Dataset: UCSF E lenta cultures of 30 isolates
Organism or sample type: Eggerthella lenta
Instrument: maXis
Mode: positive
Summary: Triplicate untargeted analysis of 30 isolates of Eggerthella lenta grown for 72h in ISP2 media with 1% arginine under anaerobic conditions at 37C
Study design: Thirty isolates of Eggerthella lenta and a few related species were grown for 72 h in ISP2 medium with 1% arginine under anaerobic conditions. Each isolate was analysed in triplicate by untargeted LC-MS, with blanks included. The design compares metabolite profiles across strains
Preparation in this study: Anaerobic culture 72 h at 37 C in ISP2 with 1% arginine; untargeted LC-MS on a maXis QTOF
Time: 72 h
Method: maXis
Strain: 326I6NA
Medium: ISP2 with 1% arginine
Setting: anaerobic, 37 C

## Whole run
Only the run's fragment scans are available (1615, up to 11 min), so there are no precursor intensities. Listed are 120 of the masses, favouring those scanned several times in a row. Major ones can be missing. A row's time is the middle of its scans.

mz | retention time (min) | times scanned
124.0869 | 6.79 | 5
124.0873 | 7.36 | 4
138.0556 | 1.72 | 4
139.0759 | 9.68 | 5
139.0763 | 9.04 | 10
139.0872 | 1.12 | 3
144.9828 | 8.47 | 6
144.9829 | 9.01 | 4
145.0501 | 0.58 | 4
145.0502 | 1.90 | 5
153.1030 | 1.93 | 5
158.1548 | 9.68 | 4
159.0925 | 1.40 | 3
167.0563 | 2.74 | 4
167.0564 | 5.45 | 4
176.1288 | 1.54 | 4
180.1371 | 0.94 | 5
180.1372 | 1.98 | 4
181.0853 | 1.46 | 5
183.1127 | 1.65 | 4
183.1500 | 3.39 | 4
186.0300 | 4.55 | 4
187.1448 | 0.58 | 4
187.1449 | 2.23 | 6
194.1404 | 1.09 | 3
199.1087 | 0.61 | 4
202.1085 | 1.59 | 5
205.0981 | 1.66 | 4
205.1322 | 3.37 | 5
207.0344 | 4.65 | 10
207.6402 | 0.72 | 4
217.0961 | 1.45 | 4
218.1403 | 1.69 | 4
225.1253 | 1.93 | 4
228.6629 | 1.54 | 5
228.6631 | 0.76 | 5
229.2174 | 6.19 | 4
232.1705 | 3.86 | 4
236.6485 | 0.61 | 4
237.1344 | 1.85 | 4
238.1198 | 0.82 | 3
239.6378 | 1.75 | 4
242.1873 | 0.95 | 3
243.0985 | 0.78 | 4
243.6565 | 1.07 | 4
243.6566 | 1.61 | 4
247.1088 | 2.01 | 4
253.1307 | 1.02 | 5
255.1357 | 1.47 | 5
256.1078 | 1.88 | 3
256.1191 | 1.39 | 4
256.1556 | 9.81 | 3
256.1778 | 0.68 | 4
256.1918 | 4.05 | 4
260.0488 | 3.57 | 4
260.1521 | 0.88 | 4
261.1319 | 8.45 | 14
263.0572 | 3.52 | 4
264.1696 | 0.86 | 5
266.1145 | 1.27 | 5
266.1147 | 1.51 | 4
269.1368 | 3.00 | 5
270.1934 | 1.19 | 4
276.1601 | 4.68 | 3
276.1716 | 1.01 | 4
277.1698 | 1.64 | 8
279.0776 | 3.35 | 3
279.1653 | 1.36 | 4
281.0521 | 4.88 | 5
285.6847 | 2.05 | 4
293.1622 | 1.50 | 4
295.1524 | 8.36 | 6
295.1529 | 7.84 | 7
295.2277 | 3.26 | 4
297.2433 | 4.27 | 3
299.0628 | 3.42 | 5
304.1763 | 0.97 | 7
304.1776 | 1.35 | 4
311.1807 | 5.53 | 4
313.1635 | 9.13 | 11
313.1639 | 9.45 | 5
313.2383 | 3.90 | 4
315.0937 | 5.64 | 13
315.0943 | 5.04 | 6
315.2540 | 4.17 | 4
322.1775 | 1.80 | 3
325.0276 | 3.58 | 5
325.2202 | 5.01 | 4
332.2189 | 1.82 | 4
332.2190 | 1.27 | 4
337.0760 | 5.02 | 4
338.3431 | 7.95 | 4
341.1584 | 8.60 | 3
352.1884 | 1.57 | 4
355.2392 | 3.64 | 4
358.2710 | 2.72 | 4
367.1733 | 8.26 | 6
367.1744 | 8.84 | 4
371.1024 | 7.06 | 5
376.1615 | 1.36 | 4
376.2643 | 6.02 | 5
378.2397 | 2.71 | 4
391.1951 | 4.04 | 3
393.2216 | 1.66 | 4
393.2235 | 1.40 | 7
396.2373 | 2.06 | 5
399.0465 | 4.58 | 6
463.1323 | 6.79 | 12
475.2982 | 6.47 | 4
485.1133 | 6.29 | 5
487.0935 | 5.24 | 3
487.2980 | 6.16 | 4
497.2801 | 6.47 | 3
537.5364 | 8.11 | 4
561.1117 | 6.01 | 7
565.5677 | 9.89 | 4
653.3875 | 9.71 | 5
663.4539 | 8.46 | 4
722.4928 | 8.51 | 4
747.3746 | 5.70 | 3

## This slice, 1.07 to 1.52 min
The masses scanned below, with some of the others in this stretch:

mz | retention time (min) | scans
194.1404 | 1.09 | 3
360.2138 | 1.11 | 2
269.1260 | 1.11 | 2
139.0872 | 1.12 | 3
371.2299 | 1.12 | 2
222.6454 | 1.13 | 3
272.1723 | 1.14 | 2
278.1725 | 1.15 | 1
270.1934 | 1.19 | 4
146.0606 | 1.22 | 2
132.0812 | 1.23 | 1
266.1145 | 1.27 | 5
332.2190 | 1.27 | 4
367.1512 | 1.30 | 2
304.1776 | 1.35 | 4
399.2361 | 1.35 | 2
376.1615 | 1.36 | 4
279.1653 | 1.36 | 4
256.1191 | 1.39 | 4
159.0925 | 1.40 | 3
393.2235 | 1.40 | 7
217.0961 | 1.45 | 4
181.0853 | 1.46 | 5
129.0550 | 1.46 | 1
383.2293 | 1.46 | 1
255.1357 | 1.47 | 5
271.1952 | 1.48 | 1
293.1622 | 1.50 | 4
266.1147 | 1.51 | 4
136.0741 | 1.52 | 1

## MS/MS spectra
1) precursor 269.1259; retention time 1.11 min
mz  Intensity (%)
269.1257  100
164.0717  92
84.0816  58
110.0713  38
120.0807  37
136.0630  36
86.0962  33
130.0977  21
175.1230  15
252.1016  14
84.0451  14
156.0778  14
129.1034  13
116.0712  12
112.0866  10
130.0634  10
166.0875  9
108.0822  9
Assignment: Ranked ion formulas (unconfirmed): C11H17N4O4+ 0.84. If right, neutral C11H16N4O4, [M+H]+. Assuming C11H17N4O4+: assigned ions: 166.0875 C9H12NO2+, 164.0717 C9H10NO2+, 156.0778 C6H10N3O2+, 130.0977 C5H12N3O+, 129.1034 C6H13N2O+, 120.0807 C8H10N+, 116.0712 C5H10NO2+, 112.0866 C5H10N3+, 110.0713 C5H8N3+, 86.0962 C5H12N+, 84.0816 C5H10N+, 84.0451 C4H6NO+.

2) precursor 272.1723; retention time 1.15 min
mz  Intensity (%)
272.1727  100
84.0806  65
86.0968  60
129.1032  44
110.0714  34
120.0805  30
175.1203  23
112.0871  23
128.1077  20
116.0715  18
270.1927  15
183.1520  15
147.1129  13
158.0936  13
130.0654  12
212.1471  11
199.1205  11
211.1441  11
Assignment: C11H22N5O3+; most likely C11H21N5O3 as [M+H]+. No structure assigned. Estimated probability 0.81.
Annotated peaks:
- m/z 84.0806 C5H10N+
- m/z 86.0968 C5H12N+
- m/z 110.0714 C5H8N3+
- m/z 112.0871 C5H10N3+
- m/z 116.0715 C5H10NO2+
- m/z 120.0805 C8H10N+
- m/z 128.1077 C7H14NO+
- m/z 129.1032 C6H13N2O+
- m/z 130.0654 C9H8N+
- m/z 147.1129 C6H15N2O2+
- m/z 158.0936 C6H12N3O2+
- m/z 272.1727 C11H22N5O3+ precursor

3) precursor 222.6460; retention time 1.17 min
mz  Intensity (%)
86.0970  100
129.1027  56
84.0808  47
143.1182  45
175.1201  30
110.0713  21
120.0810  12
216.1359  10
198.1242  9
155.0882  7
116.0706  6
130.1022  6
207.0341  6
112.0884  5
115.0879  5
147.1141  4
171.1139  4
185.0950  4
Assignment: No confident match or formula.

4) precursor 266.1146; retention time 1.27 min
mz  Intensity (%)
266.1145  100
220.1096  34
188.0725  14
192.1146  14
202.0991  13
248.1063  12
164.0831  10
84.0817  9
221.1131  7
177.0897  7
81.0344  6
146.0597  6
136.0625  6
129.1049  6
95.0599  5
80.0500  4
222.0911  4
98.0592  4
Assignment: C12H16N3O4+; most likely C12H15N3O4 as [M+H]+. No structure assigned. A better scan would help confirm this. Estimated probability 0.83.
Annotated peaks:
- m/z 80.0500 C5H6N+
- m/z 81.0344 C5H5O+
- m/z 84.0817 C5H10N+
- m/z 95.0599 C5H7N2+
- m/z 136.0625 C7H8N2O+•
- m/z 146.0597 C9H8NO+
- m/z 177.0897 C9H11N3O+•
- m/z 202.0991 C11H12N3O+ loss of CH2O2 + H2O
- m/z 220.1096 C11H14N3O2+ loss of CH2O2
- m/z 266.1145 C12H16N3O4+ precursor

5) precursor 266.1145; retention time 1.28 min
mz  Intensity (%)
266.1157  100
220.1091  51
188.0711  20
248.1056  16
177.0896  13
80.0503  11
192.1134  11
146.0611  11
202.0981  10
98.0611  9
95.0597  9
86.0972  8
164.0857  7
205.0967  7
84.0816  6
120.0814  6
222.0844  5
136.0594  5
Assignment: C12H16N3O4+; most likely C12H15N3O4 as [M+H]+. No structure assigned. A better scan would help confirm this. Estimated probability 0.83.
Annotated peaks:
- m/z 80.0503 C5H6N+
- m/z 84.0816 C5H10N+
- m/z 86.0972 C5H12N+
- m/z 95.0597 C5H7N2+
- m/z 98.0611 C5H8NO+
- m/z 120.0814 C8H10N+
- m/z 146.0611 C9H8NO+
- m/z 177.0896 C9H11N3O+•
- m/z 188.0711 C11H10NO2+ loss of CH6N2O2
- m/z 192.1134 C10H14N3O+ loss of C2H2O3
- m/z 202.0981 C11H12N3O+ loss of CH2O2 + H2O
- m/z 205.0967 C11H13N2O2+ loss of CH3NO2
- m/z 220.1091 C11H14N3O2+ loss of CH2O2
- m/z 266.1157 C12H16N3O4+ precursor

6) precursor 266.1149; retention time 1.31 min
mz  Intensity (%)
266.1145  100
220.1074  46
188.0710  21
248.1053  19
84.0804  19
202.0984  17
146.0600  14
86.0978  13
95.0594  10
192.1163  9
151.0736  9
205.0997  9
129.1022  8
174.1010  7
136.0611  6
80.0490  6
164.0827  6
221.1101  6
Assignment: C12H16N3O4+; most likely C12H15N3O4 as [M+H]+. No structure assigned. A better scan would help confirm this. Estimated probability 0.81.
Annotated peaks:
- m/z 80.0490 C5H6N+
- m/z 84.0804 C5H10N+
- m/z 129.1022 C6H13N2O+
- m/z 136.0611 C4H10NO4+
- m/z 146.0600 C9H8NO+
- m/z 151.0736 C7H9N3O+•
- m/z 164.0827 C8H10N3O+
- m/z 188.0710 C11H10NO2+ loss of CH6N2O2
- m/z 202.0984 C11H12N3O+ loss of CH2O2 + H2O
- m/z 220.1074 C11H14N3O2+ loss of CH2O2
- m/z 266.1145 C12H16N3O4+ precursor

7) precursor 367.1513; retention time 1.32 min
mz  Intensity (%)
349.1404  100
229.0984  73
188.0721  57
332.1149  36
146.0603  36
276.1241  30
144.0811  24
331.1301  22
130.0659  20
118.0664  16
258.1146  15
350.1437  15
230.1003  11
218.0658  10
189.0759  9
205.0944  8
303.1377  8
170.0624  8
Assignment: [M+H]+ of C17H22N2O7; probably 1-beta-D-Glucopyranosyl-L-tryptophan, NC(Cc1cn(C2OC(CO)C(O)C(O)C2O)c2ccccc12)C(=O)O or a near isomer. Estimated probability 0.83.
Annotated peaks:
- m/z 130.0659 C9H8N+
- m/z 144.0811 C10H10N+
- m/z 146.0603 C9H8NO+
- m/z 188.0721 C11H10NO2+
- m/z 218.0658 C8H12NO6+
- m/z 229.0984 C13H13N2O2+
- m/z 258.1146 C15H16NO3+
- m/z 276.1241 C15H18NO4+ loss of C2H5NO3
- m/z 331.1301 C17H19N2O5+ loss of 2 H2O
- m/z 332.1149 C17H18NO6+ loss of H2O + NH3
- m/z 349.1404 C17H21N2O6+ loss of H2O

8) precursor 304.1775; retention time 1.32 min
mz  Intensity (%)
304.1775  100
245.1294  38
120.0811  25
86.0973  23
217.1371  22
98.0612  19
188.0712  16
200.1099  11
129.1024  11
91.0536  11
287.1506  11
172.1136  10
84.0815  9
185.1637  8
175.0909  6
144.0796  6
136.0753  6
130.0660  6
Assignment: [M+H]+ of C15H21N5O2; probably N=C(N)NCCCC1NC(=O)C(Cc2ccccc2)NC1=O or a near isomer. Estimated probability 0.72. Class: Carboxylic acids and derivatives. A better scan would help confirm this.
Annotated peaks:
- m/z 84.0815 C5H10N+
- m/z 86.0973 C5H12N+
- m/z 91.0536 C7H7+
- m/z 98.0612 C5H8NO+
- m/z 120.0811 C8H10N+
- m/z 129.1024 C6H13N2O+
- m/z 130.0660 C9H8N+
- m/z 136.0753 C8H10NO+
- m/z 188.0712 C11H10NO2+
- m/z 245.1294 C14H17N2O2+ loss of CH5N3
- m/z 287.1506 C15H19N4O2+ loss of NH3
- m/z 304.1775 C15H22N5O2+ precursor

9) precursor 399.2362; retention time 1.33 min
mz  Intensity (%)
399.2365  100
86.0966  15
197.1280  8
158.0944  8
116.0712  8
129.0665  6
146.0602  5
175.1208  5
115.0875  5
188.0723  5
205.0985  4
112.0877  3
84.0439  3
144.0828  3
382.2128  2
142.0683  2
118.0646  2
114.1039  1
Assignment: C17H31N6O5+; most likely C17H30N6O5 as [M+H]+. No structure assigned. Estimated probability 0.90. Class: Polypeptides.
Chance of each structure for C17H30N6O5 [M+H]+:
- CC(C)CC(NC(=O)C1CCC(=O)N1)C(=O)NC(CCCN=C(N)N)C(=O)O, p=0.13
- Pyroglutamylisoleucylarginine, CCC(C)C(NC(=O)C1CCC(=O)N1)C(=O)NC(CCCN=C(N)N)C(=O)O, p=0.08
- none of these, p=0.79
Annotated peaks:
- m/z 84.0439 C4H6NO+
- m/z 86.0966 C5H12N+
- m/z 112.0877 C5H10N3+
- m/z 115.0875 C5H11N2O+
- m/z 116.0712 C5H10NO2+
- m/z 118.0646 C8H8N+
- m/z 129.0665 C5H9N2O2+
- m/z 146.0602 C9H8NO+
- m/z 197.1280 C10H17N2O2+
- m/z 205.0985 C11H13N2O2+
- m/z 399.2365 C17H31N6O5+ precursor

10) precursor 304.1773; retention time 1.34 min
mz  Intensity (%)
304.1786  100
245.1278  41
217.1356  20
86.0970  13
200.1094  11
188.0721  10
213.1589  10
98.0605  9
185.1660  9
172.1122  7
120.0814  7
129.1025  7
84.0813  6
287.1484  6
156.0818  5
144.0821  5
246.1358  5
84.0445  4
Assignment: Tentatively N=C(N)NCCCC1NC(=O)C(Cc2ccccc2)NC1=O or a related isomer (C15H21N5O2, [M+H]+). Estimated probability 0.70.
Annotated peaks:
- m/z 84.0445 C4H6NO+
- m/z 84.0813 C5H10N+
- m/z 86.0970 C5H12N+
- m/z 98.0605 C5H8NO+
- m/z 120.0814 C8H10N+
- m/z 129.1025 C6H13N2O+
- m/z 144.0821 C10H10N+
- m/z 156.0818 C11H10N+
- m/z 172.1122 C12H14N+
- m/z 188.0721 C11H10NO2+
- m/z 246.1358 C12H16N5O+ loss of C3H6O
- m/z 304.1786 C15H22N5O2+ precursor

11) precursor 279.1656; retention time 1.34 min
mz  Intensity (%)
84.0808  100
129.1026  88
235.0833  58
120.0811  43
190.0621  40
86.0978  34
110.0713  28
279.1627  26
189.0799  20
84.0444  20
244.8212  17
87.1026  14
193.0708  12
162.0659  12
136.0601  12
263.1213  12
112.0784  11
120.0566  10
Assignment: By mass alone: 120.0811 C8H10N+, 84.0808 C5H10N+, 84.0444 C4H6NO+. Possible markers: 120.0811 (phenylalanine immonium), 84.0808 (lysine or pipecolate immonium), 84.0444 (glutamate or glutamine fragment).

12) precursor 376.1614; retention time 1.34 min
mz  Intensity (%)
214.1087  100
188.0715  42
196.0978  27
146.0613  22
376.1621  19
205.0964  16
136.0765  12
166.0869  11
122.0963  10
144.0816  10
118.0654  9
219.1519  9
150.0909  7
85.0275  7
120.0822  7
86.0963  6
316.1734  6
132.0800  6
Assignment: Precursor loses C6H10O5 to 214.1087, C6H12O6 to 196.0978. By mass alone: 144.0816 C10H10N+, 136.0765 C8H10NO+, 122.0963 C8H12N+, 118.0654 C8H8N+, 86.0963 C5H12N+.

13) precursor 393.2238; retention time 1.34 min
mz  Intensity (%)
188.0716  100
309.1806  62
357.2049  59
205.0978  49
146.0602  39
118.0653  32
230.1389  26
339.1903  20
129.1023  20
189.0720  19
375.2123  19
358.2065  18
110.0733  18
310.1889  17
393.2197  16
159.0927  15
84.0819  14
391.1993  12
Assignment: Ion formula probably C17H33N2O8+. A better scan would help confirm this. Estimated probability 0.79.
Annotated peaks:
- m/z 84.0819 C5H10N+
- m/z 118.0653 C8H8N+
- m/z 129.1023 C6H13N2O+
- m/z 146.0602 C9H8NO+
- m/z 159.0927 C10H11N2+
- m/z 188.0716 C11H10NO2+
- m/z 205.0978 C11H13N2O2+
- m/z 230.1389 C11H20NO4+
- m/z 309.1806 C16H25N2O4+
- m/z 310.1889 C16H26N2O4+•
- m/z 339.1903 C17H27N2O5+ loss of 3 H2O
- m/z 357.2049 C17H29N2O6+ loss of 2 H2O
- m/z 375.2123 C17H31N2O7+ loss of H2O
- m/z 393.2197 C17H33N2O8+ precursor

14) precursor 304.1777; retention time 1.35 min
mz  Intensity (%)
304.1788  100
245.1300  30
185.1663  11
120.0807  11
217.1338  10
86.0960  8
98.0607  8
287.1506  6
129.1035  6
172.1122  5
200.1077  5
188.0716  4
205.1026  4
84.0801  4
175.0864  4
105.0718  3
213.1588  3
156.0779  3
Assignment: [M+H]+ of C15H21N5O2; probably N=C(N)NCCCC1NC(=O)C(Cc2ccccc2)NC1=O or a near isomer. Estimated probability 0.72.
Annotated peaks:
- m/z 84.0801 C5H10N+
- m/z 86.0960 C5H12N+
- m/z 98.0607 C5H8NO+
- m/z 120.0807 C8H10N+
- m/z 129.1035 C6H13N2O+
- m/z 156.0779 C6H10N3O2+
- m/z 172.1122 C12H14N+
- m/z 175.0864 C10H11N2O+
- m/z 188.0716 C11H10NO2+
- m/z 200.1077 C13H14NO+
- m/z 217.1338 C13H17N2O+ loss of C2H5N3O
- m/z 245.1300 C14H17N2O2+ loss of CH5N3
- m/z 287.1506 C15H19N4O2+ loss of NH3
- m/z 304.1788 C15H22N5O2+ precursor

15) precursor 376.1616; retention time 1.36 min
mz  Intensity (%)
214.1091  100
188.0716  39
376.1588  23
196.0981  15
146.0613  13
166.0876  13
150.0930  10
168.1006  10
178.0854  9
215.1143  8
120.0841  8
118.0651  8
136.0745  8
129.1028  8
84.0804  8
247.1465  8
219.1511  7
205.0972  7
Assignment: Precursor loses C6H10O5 to 214.1091, C6H12O6 to 196.0981. By mass alone: 166.0876 C9H12NO2+, 129.1028 C6H13N2O+, 118.0651 C8H8N+, 84.0804 C5H10N+.

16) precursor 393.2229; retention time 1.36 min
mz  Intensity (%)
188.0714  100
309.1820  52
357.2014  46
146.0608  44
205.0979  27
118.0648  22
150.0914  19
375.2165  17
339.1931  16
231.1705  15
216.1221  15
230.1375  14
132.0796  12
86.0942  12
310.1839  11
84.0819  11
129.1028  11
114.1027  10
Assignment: Ion formula probably C17H33N2O8+. A better scan would help confirm this. Estimated probability 0.79.
Annotated peaks:
- m/z 84.0819 C5H10N+
- m/z 118.0648 C8H8N+
- m/z 129.1028 C6H13N2O+
- m/z 146.0608 C9H8NO+
- m/z 150.0914 C9H12NO+
- m/z 188.0714 C11H10NO2+
- m/z 205.0979 C11H13N2O2+
- m/z 216.1221 C10H18NO4+
- m/z 231.1705 C11H23N2O3+
- m/z 309.1820 C16H25N2O4+
- m/z 339.1931 C17H27N2O5+ loss of 3 H2O
- m/z 357.2014 C17H29N2O6+ loss of 2 H2O

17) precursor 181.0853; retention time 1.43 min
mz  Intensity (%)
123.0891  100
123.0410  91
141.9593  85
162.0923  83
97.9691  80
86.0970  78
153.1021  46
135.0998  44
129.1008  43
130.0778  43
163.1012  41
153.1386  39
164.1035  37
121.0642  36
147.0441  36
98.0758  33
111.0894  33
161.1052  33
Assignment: Precursor loses C2H4O2 to 121.0642.

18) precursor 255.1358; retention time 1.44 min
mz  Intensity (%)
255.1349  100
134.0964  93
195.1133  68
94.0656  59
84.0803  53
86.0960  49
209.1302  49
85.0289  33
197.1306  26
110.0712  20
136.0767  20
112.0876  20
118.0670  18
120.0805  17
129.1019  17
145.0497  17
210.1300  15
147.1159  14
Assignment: Ranked ion formulas (unconfirmed): C12H19N2O4+ 0.36. Precursor loses CH2O2 to 209.1302. By mass alone: 136.0767 C8H10NO+, 134.0964 C9H12N+, 120.0805 C8H10N+, 110.0712 C5H8N3+, 94.0656 C6H8N+, 86.0960 C5H12N+, 85.0289 C4H5O2+, 84.0803 C5H10N+. Possible markers: 136.0767 (tyrosine immonium), 120.0805 (phenylalanine immonium), 110.0712 (histidine immonium).

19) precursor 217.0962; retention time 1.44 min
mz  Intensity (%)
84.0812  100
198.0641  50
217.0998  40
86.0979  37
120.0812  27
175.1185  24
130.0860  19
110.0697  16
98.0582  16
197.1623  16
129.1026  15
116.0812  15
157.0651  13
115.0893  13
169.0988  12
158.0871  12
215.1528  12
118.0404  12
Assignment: Ion formula probably C10H14N2NaO2+. Another ion of the same compound would help confirm this.

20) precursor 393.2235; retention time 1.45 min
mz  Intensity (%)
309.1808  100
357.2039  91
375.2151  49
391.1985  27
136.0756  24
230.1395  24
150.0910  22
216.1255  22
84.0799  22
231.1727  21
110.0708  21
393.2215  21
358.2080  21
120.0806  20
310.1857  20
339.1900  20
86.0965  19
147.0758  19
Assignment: Ion formula probably C17H33N2O8+. A better scan would help confirm this. Estimated probability 0.85.
Annotated peaks:
- m/z 86.0965 C5H12N+
- m/z 120.0806 C8H10N+
- m/z 136.0756 C8H10NO+
- m/z 147.0758 C5H11N2O3+
- m/z 150.0910 C9H12NO+
- m/z 216.1255 C13H16N2O+•
- m/z 230.1395 C11H20NO4+
- m/z 309.1808 C16H25N2O4+
- m/z 357.2039 C17H29N2O6+ loss of 2 H2O
- m/z 375.2151 C17H31N2O7+ loss of H2O
- m/z 393.2215 C17H33N2O8+ precursor

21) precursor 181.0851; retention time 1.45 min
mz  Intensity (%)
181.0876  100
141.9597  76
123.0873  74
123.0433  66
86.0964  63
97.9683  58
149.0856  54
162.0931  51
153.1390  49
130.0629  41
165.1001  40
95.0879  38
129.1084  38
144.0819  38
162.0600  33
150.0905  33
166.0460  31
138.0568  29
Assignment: No annotation.

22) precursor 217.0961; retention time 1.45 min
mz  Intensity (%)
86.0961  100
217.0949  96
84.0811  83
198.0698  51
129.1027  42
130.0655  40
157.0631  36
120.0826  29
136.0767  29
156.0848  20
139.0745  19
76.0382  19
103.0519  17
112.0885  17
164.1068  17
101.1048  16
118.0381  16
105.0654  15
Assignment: Ion formula probably C10H14N2NaO2+. Another ion of the same compound would help confirm this. Estimated probability 0.77.
Annotated peaks:
- m/z 84.0811 C5H10N+
- m/z 86.0961 C5H12N+
- m/z 105.0654 C3H9N2O2+
- m/z 129.1027 C6H13N2O+ loss of C4HNaO
- m/z 130.0655 C9H8N+
- m/z 136.0767 C8H10NO+ loss of C2H4NNaO
- m/z 157.0631 C9H10NaO+ loss of CH4N2O
- m/z 164.1068 C10H14NO+ loss of NNaO
- m/z 217.0949 C10H14N2NaO2+ precursor

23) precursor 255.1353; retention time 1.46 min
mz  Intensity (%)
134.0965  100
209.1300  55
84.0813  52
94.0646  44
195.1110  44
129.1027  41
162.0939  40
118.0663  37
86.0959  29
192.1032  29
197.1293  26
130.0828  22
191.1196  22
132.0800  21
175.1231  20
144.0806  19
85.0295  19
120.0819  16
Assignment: Ranked ion formulas (unconfirmed): C12H19N2O4+ 0.70. If right, neutral C12H18N2O4, [M+H]+. Assuming C12H19N2O4+: fragments: 209.1300 C11H17N2O2+, 197.1293 C10H17N2O2+, 192.1032 C11H14NO2+, 175.1231 C11H15N2+, 144.0806 C10H10N+, 134.0965 C9H12N+, 129.1027 C6H13N2O+, 120.0819 C8H10N+, 118.0663 C8H8N+, 94.0646 C6H8N+, 86.0959 C5H12N+, 85.0295 C4H5O2+, 84.0813 C5H10N+. Precursor loses CH2O2 to 209.1300, CH2O2 + H2O to 191.1196.

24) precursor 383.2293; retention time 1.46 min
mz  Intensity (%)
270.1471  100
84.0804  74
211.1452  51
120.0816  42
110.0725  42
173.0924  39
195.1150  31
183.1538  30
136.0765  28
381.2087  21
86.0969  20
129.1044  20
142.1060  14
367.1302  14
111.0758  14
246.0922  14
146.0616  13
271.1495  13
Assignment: Ion formula probably C18H31N4O5+. A better scan would help confirm this. Estimated probability 0.74.
Annotated peaks:
- m/z 84.0804 C5H10N+
- m/z 86.0969 C5H12N+
- m/z 120.0816 C8H10N+
- m/z 136.0765 C8H10NO+
- m/z 173.0924 C7H13N2O3+
- m/z 211.1452 C11H19N2O2+

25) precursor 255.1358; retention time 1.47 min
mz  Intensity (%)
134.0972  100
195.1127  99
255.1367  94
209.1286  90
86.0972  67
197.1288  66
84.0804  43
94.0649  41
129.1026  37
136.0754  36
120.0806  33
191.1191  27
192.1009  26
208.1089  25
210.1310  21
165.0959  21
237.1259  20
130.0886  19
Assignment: Ranked ion formulas (unconfirmed): C12H19N2O4+ 0.70. If right, neutral C12H18N2O4, [M+H]+. Assuming C12H19N2O4+: peaks explained: 209.1286 C11H17N2O2+, 197.1288 C10H17N2O2+, 195.1127 C10H15N2O2+, 191.1191 C11H15N2O+, 136.0754 C8H10NO+, 134.0972 C9H12N+, 129.1026 C6H13N2O+, 120.0806 C8H10N+, 94.0649 C6H8N+, 86.0972 C5H12N+, 84.0804 C5H10N+. Precursor loses H2O to 237.1259, CH2O2 + H2O to 191.1191.

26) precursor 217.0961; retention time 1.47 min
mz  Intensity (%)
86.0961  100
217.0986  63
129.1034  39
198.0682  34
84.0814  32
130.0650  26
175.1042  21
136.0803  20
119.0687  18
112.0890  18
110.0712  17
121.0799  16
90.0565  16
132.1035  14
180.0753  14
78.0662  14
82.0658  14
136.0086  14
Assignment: By mass alone: 130.0650 C9H8N+, 129.1034 C6H13N2O+, 110.0712 C5H8N3+, 86.0961 C5H12N+, 84.0814 C5H10N+, 82.0658 C5H8N+. Possible markers: 130.0650 (indole methylene), 110.0712 (histidine immonium), 86.0961 (leucine or isoleucine immonium).

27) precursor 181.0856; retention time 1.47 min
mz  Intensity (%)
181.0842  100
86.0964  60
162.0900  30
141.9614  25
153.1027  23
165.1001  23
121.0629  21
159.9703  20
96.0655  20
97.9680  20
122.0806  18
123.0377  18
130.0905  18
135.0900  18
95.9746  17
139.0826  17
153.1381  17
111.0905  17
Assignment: Unknown.

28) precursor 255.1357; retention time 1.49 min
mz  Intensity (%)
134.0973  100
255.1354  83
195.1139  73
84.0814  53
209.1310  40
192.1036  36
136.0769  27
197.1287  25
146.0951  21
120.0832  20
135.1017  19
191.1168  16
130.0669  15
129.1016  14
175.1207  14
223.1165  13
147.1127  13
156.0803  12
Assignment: Ion formula probably C12H19N2O4+. A better scan would help confirm this. Estimated probability 0.78.
Annotated peaks:
- m/z 84.0814 C5H10N+
- m/z 129.1016 C6H13N2O+
- m/z 134.0973 C9H12N+
- m/z 136.0769 C8H10NO+
- m/z 147.1127 C6H15N2O2+
- m/z 156.0803 C11H10N+
- m/z 195.1139 C10H15N2O2+ loss of C2H4O2
- m/z 197.1287 C10H17N2O2+ loss of C2H2O2
- m/z 255.1354 C12H19N2O4+ precursor

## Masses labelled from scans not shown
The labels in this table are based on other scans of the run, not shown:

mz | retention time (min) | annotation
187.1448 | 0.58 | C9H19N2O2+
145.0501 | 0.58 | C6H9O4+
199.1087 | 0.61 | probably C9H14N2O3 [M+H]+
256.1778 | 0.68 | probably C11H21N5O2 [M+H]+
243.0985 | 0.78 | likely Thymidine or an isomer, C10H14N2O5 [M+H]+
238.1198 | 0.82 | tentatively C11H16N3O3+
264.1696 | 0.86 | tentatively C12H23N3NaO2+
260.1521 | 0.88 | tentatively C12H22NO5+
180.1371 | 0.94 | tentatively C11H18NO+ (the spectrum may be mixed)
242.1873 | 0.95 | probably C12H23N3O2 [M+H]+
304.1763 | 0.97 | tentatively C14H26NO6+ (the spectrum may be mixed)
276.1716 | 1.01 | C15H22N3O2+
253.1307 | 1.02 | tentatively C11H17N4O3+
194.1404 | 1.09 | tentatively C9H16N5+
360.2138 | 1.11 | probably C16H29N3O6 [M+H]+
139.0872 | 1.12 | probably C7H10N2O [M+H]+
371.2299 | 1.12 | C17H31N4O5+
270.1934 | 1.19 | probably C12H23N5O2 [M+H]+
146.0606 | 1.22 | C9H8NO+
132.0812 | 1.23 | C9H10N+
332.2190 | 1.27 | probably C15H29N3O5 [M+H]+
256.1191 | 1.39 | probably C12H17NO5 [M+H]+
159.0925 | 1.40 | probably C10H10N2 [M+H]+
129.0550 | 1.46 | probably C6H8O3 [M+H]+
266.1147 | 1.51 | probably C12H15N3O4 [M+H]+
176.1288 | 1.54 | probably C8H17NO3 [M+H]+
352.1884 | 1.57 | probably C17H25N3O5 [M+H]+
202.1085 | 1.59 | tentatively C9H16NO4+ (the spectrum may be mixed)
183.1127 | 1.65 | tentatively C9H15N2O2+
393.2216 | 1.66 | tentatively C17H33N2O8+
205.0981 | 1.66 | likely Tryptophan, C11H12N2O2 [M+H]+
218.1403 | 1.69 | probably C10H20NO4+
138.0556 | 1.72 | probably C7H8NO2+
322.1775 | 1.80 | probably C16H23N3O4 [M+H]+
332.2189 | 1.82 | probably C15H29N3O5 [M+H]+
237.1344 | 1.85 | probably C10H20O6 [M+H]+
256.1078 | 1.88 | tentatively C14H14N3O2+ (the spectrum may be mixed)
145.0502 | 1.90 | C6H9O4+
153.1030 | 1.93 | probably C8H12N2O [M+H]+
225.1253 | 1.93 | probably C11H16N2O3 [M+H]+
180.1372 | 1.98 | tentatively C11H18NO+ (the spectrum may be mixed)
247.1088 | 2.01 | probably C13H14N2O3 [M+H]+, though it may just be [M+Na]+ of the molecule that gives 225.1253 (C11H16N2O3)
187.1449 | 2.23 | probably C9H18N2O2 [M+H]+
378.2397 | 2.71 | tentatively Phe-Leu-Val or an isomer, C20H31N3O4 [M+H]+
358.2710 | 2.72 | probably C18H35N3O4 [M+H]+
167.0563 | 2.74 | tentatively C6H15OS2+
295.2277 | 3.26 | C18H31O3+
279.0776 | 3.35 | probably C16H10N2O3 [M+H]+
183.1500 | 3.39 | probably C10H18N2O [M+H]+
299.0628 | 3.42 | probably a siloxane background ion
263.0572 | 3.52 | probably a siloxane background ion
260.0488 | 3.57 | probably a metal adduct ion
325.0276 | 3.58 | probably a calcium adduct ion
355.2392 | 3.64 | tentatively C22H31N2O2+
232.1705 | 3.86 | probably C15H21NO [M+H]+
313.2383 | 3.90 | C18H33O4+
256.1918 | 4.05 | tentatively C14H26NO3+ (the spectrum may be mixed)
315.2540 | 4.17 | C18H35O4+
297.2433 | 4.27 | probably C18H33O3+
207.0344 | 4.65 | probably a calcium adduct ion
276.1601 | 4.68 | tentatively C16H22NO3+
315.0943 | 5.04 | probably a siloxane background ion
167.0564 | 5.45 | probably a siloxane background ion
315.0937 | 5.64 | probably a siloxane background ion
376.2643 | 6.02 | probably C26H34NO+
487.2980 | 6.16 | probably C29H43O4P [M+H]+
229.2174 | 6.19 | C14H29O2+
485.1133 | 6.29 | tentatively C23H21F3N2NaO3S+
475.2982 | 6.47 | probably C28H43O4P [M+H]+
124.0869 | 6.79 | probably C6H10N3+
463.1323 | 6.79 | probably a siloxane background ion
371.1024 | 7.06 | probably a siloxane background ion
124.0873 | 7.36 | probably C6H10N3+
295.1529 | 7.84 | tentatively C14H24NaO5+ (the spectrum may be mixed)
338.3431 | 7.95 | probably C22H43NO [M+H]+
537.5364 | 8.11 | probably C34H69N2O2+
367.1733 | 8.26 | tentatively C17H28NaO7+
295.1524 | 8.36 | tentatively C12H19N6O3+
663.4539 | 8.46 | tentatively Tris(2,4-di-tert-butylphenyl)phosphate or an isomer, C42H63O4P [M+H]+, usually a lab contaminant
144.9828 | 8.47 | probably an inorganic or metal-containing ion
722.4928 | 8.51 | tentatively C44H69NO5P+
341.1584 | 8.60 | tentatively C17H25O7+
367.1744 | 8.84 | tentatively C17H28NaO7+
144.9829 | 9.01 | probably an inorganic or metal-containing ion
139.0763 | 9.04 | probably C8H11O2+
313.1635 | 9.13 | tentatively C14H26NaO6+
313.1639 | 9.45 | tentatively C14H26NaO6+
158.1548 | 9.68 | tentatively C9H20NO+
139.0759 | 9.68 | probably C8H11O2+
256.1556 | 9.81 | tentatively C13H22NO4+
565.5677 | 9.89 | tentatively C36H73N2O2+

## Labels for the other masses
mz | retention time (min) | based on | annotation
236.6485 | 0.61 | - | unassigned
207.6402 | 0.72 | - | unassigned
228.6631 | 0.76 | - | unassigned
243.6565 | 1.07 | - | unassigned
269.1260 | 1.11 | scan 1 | unassigned
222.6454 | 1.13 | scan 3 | unassigned
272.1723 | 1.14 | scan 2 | probably C11H21N5O3 [M+H]+
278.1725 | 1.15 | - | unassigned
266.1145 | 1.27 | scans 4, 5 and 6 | probably C12H15N3O4 [M+H]+
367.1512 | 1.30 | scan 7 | likely 1-beta-D-Glucopyranosyl-L-tryptophan or an isomer, C17H22N2O7 [M+H]+
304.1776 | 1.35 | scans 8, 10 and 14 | likely N=C(N)NCCCC1NC(=O)C(Cc2ccccc2)NC1=O or an isomer, C15H21N5O2 [M+H]+
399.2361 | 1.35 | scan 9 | probably C17H30N6O5 [M+H]+
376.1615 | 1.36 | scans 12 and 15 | unassigned
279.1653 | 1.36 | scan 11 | unassigned
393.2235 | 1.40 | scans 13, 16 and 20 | tentatively C17H33N2O8+
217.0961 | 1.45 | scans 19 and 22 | tentatively C10H14N2NaO2+
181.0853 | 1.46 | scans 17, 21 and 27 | unassigned
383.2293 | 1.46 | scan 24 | tentatively C18H31N4O5+
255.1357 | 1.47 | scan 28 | tentatively C12H19N2O4+
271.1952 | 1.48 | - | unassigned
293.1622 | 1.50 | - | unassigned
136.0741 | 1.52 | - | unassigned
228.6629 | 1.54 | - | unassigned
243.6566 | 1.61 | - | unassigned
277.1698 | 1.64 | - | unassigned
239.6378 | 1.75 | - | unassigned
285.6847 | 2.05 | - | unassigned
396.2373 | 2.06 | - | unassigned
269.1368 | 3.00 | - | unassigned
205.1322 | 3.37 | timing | probably [M+Na]+ of the molecule that gives 183.1500 (C10H18N2O)
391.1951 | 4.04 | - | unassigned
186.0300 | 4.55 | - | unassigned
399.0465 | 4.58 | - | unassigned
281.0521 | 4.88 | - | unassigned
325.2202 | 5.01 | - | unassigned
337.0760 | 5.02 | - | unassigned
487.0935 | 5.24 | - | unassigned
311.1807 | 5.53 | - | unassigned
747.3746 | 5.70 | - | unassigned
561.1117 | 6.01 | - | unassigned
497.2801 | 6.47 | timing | probably [M+Na]+ of the molecule that gives 475.2982 (C28H43O4P)
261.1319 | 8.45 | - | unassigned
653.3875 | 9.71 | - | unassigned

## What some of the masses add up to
- At 3.39 min, 2 masses probably come from one molecule, C10H18N2O: 183.1500 [M+H]+ and 205.1322 [M+Na]+.
- At 6.47 min, 2 masses probably come from one molecule, C28H43O4P: 475.2982 [M+H]+ and 497.2801 [M+Na]+.